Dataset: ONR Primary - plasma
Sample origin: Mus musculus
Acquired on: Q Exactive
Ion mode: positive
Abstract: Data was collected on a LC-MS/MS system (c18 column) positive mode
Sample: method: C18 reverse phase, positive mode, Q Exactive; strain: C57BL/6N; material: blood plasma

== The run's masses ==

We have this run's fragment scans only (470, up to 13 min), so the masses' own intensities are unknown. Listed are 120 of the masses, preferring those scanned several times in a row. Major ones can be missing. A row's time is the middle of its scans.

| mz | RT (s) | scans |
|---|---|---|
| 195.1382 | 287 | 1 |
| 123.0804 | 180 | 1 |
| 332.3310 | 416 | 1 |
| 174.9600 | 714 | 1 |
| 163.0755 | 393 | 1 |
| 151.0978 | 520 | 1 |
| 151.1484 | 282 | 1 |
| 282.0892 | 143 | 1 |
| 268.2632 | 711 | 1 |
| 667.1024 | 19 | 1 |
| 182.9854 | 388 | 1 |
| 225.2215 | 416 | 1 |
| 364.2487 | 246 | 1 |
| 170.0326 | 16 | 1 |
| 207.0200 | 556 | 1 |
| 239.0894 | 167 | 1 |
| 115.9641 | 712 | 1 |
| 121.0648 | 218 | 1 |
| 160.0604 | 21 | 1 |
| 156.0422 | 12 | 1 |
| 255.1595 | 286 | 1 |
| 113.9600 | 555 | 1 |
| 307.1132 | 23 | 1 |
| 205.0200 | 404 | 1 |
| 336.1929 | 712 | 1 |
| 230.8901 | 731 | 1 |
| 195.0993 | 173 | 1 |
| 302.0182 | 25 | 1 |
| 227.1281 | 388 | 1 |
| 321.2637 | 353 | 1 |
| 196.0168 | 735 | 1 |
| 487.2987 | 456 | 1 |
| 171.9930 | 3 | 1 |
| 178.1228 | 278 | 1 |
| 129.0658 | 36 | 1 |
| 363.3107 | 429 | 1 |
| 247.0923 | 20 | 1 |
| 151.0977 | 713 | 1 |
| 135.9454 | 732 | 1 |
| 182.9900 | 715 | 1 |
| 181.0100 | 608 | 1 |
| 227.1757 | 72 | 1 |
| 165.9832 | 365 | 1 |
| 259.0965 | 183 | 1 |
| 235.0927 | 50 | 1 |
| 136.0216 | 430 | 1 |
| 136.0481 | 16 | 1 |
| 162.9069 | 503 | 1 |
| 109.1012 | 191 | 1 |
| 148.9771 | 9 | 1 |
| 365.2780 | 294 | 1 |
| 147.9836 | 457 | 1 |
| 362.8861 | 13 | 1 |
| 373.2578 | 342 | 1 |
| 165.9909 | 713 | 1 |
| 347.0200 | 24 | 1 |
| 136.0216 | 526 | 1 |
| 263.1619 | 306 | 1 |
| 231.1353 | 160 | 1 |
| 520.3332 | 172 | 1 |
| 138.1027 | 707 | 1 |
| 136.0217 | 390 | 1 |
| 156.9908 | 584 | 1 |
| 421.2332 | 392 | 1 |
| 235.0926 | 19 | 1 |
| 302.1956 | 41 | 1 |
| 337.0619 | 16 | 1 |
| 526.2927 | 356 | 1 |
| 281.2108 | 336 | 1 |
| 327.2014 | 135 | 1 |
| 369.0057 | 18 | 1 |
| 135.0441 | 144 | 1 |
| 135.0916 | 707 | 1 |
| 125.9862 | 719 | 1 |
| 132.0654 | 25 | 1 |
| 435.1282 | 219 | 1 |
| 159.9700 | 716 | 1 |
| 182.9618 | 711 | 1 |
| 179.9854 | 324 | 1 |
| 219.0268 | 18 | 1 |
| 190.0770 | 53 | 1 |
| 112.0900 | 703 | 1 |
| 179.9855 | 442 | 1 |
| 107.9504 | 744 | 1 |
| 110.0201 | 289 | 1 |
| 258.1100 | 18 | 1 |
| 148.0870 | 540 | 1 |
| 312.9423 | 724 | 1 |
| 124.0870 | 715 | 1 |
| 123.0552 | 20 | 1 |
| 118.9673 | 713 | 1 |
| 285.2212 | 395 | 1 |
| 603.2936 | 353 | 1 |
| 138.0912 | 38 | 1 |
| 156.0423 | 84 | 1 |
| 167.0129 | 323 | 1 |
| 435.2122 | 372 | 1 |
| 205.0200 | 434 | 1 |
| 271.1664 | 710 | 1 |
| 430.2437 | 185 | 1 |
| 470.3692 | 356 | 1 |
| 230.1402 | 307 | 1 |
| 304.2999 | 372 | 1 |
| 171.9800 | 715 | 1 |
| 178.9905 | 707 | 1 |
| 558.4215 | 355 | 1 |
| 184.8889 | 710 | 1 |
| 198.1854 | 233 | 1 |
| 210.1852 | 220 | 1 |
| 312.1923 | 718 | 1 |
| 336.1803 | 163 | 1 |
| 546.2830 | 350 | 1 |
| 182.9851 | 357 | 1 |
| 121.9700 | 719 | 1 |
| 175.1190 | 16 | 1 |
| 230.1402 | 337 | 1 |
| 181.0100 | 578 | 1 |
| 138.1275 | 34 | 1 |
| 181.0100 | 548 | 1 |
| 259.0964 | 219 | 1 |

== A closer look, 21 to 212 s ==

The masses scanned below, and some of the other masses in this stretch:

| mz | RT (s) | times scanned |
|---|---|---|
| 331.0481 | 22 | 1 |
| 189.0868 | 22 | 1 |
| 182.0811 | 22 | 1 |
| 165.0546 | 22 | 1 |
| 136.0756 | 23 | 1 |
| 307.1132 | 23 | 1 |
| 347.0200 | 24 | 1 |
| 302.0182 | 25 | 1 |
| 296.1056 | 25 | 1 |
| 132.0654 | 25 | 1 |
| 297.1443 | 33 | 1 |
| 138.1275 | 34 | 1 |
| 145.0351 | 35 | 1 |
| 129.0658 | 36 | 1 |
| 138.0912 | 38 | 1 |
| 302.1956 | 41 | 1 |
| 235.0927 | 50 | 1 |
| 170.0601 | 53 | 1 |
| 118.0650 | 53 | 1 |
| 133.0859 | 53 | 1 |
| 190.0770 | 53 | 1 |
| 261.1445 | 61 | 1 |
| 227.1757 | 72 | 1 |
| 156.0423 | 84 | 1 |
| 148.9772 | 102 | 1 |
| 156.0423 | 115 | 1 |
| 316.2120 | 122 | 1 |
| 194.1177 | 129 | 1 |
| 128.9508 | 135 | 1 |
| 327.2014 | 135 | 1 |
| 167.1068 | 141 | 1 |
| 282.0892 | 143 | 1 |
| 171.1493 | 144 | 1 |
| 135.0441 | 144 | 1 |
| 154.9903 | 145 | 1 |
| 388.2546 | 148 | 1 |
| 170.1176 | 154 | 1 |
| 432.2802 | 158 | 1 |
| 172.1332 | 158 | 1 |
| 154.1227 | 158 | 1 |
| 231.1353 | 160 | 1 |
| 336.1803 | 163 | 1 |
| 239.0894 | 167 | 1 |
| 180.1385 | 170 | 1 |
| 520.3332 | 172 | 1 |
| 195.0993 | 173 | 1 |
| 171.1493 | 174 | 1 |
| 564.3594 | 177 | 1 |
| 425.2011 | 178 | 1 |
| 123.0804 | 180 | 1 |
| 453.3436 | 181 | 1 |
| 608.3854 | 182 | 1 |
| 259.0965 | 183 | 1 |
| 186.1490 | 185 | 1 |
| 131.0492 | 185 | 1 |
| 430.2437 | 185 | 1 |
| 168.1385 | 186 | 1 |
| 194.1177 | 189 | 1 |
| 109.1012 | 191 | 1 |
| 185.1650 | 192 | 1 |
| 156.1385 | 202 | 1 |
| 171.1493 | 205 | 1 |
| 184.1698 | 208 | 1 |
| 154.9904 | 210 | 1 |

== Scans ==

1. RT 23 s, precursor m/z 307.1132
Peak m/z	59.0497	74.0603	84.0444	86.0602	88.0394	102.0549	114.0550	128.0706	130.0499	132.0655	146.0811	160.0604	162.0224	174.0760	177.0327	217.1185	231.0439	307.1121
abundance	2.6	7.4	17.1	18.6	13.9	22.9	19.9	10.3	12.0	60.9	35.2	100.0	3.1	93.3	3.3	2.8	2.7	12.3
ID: C11H19N2O8+; most likely C11H18N2O8 as [M+H]+. No structure assigned. Likely class: Carboxylic acids and derivatives.
Peak formulas, by exact mass: 307.1121 = precursor; 174.0760 = C7H12NO4+; 160.0604 = C6H10NO4+; 146.0811 = C6H12NO3+; 132.0655 = C5H10NO3+; 130.0499 = C5H8NO3+; 128.0706 = C6H10NO2+; 114.0550 = C5H8NO2+; 102.0549 = C4H8NO2+; 88.0394 = C3H6NO2+; 86.0602 = C4H8NO+; 84.0444 = C4H6NO+; 74.0603 = C3H8NO+
Structure candidates for C11H18N2O8 [M+H]+, most likely first: CC(C(=O)O)N(CCN(CC(=O)O)CC(=O)O)CC(=O)O 0.14; COC(=O)CN(CCN(CC(=O)O)CC(=O)O)CC(=O)O (in silico) 0.04; CC(CN(CC(=O)O)CC(=O)O)N(CC(=O)O)CC(=O)O 0.03; not listed 0.79

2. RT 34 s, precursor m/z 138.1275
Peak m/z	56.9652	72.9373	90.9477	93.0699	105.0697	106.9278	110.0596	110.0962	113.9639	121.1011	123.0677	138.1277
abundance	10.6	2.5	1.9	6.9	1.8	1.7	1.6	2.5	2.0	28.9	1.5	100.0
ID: Composition C9H16N+; not identified further.
Peak formulas, by exact mass: 138.1277 = precursor; 121.1011 = C9H13+ (NH3 lost); 110.0962 = C7H12N+ (C2H4 lost); 93.0699 = C7H9+ (C2H7N lost)

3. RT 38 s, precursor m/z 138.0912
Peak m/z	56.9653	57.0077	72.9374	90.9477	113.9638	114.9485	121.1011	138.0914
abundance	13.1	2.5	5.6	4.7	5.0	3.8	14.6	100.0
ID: Tentative composition C8H12NO+. The call may need more than this one scan.

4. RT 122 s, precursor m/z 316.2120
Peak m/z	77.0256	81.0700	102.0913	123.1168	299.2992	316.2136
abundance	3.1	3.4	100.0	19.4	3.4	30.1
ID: C16H30NO5+; most likely C16H29NO5 as [M+H]+. No structure assigned. This scan alone may not settle the call.
Peak formulas, by exact mass: 316.2136 = precursor; 123.1168 = C9H15+; 102.0913 = C5H12NO+

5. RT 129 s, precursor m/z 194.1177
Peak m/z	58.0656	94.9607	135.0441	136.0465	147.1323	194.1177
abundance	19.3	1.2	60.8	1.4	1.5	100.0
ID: Tentative composition C11H16NO2+.
Peak formulas, by exact mass: 194.1177 = precursor; 135.0441 = C8H7O2+ (C3H9N lost); 58.0656 = C3H8N+
Structure candidates for C11H16NO2 [M]+, most likely first: (3-carboxyphenyl)methyl-trimethylazanium, C[N+](C)(C)Cc1cccc(C(=O)O)c1 0.28; (4-carboxyphenyl)methyl-trimethylazanium, C[N+](C)(C)Cc1ccc(C(=O)O)cc1 0.05; not listed 0.67

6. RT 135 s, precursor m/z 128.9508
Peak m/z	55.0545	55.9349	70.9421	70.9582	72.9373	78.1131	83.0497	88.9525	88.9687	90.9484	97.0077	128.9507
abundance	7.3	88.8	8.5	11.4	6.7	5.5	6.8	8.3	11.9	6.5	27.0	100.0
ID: Reads as inorganic or metal-containing ion.

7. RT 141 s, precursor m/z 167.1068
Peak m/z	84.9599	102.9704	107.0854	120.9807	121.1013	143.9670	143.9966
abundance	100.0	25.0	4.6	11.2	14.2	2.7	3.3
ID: Tentative composition C10H15O2+. Some main peaks are unassigned, so the spectrum may be mixed.

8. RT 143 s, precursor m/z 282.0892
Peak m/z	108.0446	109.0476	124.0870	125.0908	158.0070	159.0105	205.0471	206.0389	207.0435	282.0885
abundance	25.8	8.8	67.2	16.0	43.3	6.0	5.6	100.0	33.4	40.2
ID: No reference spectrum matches. Formula: undetermined. Low-mass fragments fit 124.0870 C6H10N3+, 108.0446 C6H6NO+.

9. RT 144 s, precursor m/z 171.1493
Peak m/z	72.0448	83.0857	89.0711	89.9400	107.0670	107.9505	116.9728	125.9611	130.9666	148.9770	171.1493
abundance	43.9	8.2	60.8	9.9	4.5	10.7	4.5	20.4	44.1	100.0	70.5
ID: Tentative composition C9H19N2O+. Some main peaks are unassigned, so the spectrum may be mixed.

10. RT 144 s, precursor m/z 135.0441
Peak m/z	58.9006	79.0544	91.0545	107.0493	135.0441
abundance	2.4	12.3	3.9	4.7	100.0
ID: C8H7O2+; most likely C8H6O2 as [M+H]+. No structure assigned.
Peak formulas, by exact mass: 135.0441 = precursor; 107.0493 = C7H7O+ (CO lost); 91.0545 = C7H7+ (CO2 lost); 79.0544 = C6H7+ (C2O2 lost)
Structure candidates for C8H6O2 [M+H]+, most likely first: 4H-1-benzofuran-7-one, O=C1C=CCc2ccoc21 0.24; 5-methylidene-6H-cyclopenta[c]furan-4-one, C=C1Cc2cocc2C1=O 0.09; Phthalaldehyde, O=Cc1ccccc1C=O 0.06; 7-oxabicyclo[4.2.0]octa-1,3,5-triene-2-carbaldehyde, O=Cc1cccc2c1CO2 0.06; not listed 0.55

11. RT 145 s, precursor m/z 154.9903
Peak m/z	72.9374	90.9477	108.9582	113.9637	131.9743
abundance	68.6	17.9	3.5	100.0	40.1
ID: Reads as inorganic or metal-containing ion.

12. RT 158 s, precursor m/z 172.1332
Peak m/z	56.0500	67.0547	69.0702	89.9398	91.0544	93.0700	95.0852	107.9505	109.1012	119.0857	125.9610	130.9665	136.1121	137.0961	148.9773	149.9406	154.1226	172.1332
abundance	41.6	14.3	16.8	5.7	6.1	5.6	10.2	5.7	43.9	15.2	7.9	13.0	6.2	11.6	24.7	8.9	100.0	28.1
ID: C9H18NO2+; most likely C9H17NO2 as [M+H]+. No structure assigned.
Peak formulas, by exact mass: 172.1332 = precursor; 154.1226 = C9H16NO+ (H2O lost); 137.0961 = C9H13O+ (H2O + NH3 lost); 136.1121 = C9H14N+ (2 H2O lost); 119.0857 = C9H11+ (2 H2O + NH3 lost); 109.1012 = C8H13+ (CH5NO2 lost); 95.0852 = C7H11+ (C2H7NO2 lost); 93.0700 = C7H9+; 91.0544 = C7H7+; 69.0702 = C5H9+; 67.0547 = C5H7+; 56.0500 = C3H6N+

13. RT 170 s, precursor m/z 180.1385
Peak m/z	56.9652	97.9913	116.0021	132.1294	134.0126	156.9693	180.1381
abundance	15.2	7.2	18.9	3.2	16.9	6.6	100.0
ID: Tentative composition C11H18NO+. This scan alone may not settle the call.

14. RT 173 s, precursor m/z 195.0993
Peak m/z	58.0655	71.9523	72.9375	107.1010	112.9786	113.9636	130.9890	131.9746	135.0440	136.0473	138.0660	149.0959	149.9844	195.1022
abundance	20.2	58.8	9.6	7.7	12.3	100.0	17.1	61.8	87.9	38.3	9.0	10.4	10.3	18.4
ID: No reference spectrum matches. Formula: undetermined. Low-mass fragments fit 138.0660 C6H8N3O+, 58.0655 C3H8N+.

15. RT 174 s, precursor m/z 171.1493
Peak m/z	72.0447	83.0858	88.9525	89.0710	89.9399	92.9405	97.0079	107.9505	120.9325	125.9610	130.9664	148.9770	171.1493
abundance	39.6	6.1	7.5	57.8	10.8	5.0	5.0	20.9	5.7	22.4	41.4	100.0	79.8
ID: Tentative composition C9H19N2O+. Some main peaks are unassigned, so the spectrum may be mixed.

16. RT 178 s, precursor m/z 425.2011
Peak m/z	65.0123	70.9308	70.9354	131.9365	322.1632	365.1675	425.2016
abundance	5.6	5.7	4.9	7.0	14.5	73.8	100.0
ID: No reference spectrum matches. Candidate ion formulas, none certain: C23H29N4O2S+ 0.12.

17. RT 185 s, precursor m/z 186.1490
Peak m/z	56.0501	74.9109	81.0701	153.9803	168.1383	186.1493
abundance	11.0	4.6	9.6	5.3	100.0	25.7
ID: C10H20NO2+; most likely C10H19NO2 as [M+H]+. No structure assigned.
Peak formulas, by exact mass: 186.1493 = precursor; 168.1383 = C10H18NO+ (H2O lost); 81.0701 = C6H9+; 56.0501 = C3H6N+
Structure candidates for C10H19NO2 [M+H]+, most likely first: Atagabalin, CC1CC(CN)(CC(=O)O)CC1C 0.27; 10-aminodec-4-enoic acid, NCCCCCC=CCCC(=O)O 0.05; 2-iminodecanoic acid, CCCCCCCCC(=N)C(=O)O 0.04; not listed 0.64

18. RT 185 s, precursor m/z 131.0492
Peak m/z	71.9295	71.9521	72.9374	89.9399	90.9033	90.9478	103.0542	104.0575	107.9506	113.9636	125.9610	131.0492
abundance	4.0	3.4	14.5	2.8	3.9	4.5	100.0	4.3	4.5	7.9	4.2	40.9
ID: Composition C9H7O+; not identified further.
Peak formulas, by exact mass: 131.0492 = precursor; 103.0542 = C8H7+ (CO lost)
Structure candidates for C9H8O2 [M+H-H2O]+, most likely first: Cinnamic acid, O=C(O)C=Cc1ccccc1 0.14; not listed 0.86

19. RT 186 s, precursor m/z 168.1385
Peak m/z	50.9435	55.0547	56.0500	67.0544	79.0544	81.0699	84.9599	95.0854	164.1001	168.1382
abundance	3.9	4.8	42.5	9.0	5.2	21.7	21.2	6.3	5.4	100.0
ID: Comes out with scan 17, and the two masses fit one molecule, C10H19NO2, as [M+H]+ there and [M+H-H2O]+ here. The ion is then C10H18NO+.
Peak formulas, by exact mass: 168.1382 = precursor; 95.0854 = C7H11+ (C3H7NO lost); 81.0699 = C6H9+ (C4H9NO lost); 79.0544 = C6H7+ (C4H11NO lost); 67.0544 = C5H7+; 56.0500 = C3H6N+; 55.0547 = C4H7+

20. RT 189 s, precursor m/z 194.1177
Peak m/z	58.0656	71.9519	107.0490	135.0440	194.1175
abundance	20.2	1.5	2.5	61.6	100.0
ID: [M]+ of C11H16NO2; best candidate, uncertain: (4-carboxyphenyl)methyl-trimethylazanium, C[N+](C)(C)Cc1ccc(C(=O)O)cc1.
Peak formulas, by exact mass: 194.1175 = precursor; 135.0440 = C8H7O2+ (C3H9N lost); 107.0490 = C7H7O+ (C4H9NO lost); 58.0656 = C3H8N+
Structure candidates for C11H16NO2 [M]+, most likely first: (4-carboxyphenyl)methyl-trimethylazanium, C[N+](C)(C)Cc1ccc(C(=O)O)cc1 0.58; (3-carboxyphenyl)methyl-trimethylazanium, C[N+](C)(C)Cc1cccc(C(=O)O)c1 0.06; not listed 0.36

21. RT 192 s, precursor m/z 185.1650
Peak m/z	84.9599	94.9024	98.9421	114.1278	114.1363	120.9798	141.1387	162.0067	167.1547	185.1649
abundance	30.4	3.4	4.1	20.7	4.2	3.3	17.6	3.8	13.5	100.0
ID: Tentative composition C10H21N2O+.
Peak formulas, by exact mass: 185.1649 = precursor; 167.1547 = C10H19N2+ (H2O lost); 141.1387 = C8H17N2+ (C2H4O lost); 114.1278 = C7H16N+ (C3H5NO lost)

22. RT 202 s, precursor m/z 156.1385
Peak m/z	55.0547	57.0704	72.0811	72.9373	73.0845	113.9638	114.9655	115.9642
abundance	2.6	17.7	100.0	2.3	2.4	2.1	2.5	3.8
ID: C9H18NO+; most likely C9H17NO as [M+H]+. No structure assigned.
Peak formulas, by exact mass: 72.0811 = C4H10N+ (C5H8O lost); 57.0704 = C4H9+ (C5H9NO lost)

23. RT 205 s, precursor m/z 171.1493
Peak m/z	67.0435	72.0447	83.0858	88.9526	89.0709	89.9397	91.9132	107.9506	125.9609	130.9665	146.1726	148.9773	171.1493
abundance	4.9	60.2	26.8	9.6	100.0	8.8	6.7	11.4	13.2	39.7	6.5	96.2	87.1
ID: [M+H]+ of C9H18N2O; best candidate, uncertain: 3-Cyclohexyl-1,1-dimethylurea, CN(C)C(=O)NC1CCCCC1.
Peak formulas, by exact mass: 171.1493 = precursor; 89.0709 = C3H9N2O+ (C6H10 lost); 83.0858 = C6H11+ (C3H8N2O lost); 72.0447 = C3H6NO+ (C6H13N lost)
Structure candidates for C9H18N2O [M+H]+, most likely first: 3-Cyclohexyl-1,1-dimethylurea, CN(C)C(=O)NC1CCCCC1 0.59; not listed 0.41

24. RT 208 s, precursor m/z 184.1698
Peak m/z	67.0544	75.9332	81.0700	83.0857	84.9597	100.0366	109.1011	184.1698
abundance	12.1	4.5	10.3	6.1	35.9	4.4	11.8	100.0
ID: Composition C11H22NO+; not identified further.

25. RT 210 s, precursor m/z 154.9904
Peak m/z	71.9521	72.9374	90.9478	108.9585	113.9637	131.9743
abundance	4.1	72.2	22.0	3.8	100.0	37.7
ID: Reads as inorganic or metal-containing ion.

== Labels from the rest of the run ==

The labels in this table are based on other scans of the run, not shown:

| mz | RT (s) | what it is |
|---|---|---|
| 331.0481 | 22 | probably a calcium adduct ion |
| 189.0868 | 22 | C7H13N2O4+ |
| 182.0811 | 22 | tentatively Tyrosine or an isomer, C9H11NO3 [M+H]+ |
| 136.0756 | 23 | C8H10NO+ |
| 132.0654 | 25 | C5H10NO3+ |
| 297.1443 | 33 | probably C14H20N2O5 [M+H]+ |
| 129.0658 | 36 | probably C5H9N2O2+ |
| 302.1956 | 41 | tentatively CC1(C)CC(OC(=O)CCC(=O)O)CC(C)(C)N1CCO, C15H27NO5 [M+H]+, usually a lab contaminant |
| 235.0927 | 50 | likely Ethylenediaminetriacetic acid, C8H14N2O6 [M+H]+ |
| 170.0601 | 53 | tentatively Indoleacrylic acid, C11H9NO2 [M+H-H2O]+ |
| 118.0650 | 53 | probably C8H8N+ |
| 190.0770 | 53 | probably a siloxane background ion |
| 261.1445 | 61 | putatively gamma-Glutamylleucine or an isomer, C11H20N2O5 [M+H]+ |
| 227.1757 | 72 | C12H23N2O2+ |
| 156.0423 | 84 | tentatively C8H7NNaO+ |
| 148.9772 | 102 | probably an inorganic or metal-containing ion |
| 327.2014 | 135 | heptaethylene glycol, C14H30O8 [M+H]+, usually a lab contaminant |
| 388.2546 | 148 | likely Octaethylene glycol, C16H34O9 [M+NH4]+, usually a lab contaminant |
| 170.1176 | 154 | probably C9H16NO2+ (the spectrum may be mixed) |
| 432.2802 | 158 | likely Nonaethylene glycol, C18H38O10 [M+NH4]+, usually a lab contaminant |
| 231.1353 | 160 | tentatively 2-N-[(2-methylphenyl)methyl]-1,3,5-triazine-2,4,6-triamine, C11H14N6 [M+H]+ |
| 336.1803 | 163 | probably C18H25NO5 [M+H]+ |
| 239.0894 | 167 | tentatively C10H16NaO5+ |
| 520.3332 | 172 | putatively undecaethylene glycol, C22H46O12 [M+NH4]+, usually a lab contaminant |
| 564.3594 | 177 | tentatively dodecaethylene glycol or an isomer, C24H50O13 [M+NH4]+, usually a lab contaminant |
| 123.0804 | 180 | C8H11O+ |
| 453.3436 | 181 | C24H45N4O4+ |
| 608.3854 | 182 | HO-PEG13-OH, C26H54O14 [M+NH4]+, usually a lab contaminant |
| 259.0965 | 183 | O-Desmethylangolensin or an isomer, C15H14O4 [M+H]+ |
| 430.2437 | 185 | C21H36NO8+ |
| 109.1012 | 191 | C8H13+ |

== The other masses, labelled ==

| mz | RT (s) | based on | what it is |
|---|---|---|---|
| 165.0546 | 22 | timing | probably [M+H-NH3]+ of the molecule that gives 182.0811 (tentatively Tyrosine or an isomer) |
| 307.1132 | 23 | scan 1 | probably C11H18N2O8 [M+H]+ |
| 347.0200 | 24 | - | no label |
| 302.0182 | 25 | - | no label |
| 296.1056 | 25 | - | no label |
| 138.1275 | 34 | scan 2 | C9H16N+ |
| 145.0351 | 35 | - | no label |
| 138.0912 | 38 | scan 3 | tentatively C8H12NO+ |
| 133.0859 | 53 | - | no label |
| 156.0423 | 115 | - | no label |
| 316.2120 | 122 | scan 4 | probably C16H29NO5 [M+H]+ |
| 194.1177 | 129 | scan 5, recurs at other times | tentatively C11H16NO2+ (perhaps background, or a peak's tail) |
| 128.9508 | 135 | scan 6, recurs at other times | probably an inorganic or metal-containing ion (perhaps background, or a peak's tail) |
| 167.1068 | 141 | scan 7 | tentatively C10H15O2+ (the spectrum may be mixed) |
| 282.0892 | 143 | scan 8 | no label |
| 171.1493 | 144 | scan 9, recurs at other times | tentatively C9H19N2O+ (the spectrum may be mixed) (perhaps background, or a peak's tail) |
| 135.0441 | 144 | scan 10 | probably C8H6O2 [M+H]+ |
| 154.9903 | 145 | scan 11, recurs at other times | probably an inorganic or metal-containing ion (perhaps background, or a peak's tail) |
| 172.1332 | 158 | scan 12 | probably C9H17NO2 [M+H]+ |
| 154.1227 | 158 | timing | probably [M+H-H2O]+ of the molecule that gives 172.1332 (C9H17NO2) |
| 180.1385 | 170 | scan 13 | tentatively C11H18NO+ |
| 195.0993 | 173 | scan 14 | no label |
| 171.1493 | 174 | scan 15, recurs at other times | tentatively C9H19N2O+ (the spectrum may be mixed) (perhaps background, or a peak's tail) |
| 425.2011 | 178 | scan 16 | no label |
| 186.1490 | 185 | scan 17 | probably C10H19NO2 [M+H]+ |
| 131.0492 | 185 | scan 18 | C9H7O+ |
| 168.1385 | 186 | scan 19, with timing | probably [M+H-H2O]+ of the molecule that gives 186.1490 (C10H19NO2) |
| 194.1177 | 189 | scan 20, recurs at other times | tentatively (4-carboxyphenyl)methyl-trimethylazanium, C11H16NO2 [M]+, usually a lab contaminant (perhaps background, or a peak's tail) |
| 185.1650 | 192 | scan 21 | tentatively C10H21N2O+ |
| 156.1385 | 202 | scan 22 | probably C9H17NO [M+H]+ |
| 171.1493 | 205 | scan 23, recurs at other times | tentatively 3-Cyclohexyl-1,1-dimethylurea, C9H18N2O [M+H]+ (perhaps background, or a peak's tail) |
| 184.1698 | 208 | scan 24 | probably C11H22NO+ |
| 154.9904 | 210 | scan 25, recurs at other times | probably an inorganic or metal-containing ion (perhaps background, or a peak's tail) |

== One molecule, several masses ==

- At 22 s, 2 masses probably come from one molecule, tentatively Tyrosine or an isomer (C9H11NO3): 182.0811 [M+H]+ and 165.0546 [M+H-NH3]+.
- At 158 s, 2 masses probably come from one molecule, C9H17NO2: 172.1332 [M+H]+ and 154.1227 [M+H-H2O]+.
- At 185 s, 2 masses probably come from one molecule, C10H19NO2: 186.1490 [M+H]+ and 168.1385 [M+H-H2O]+.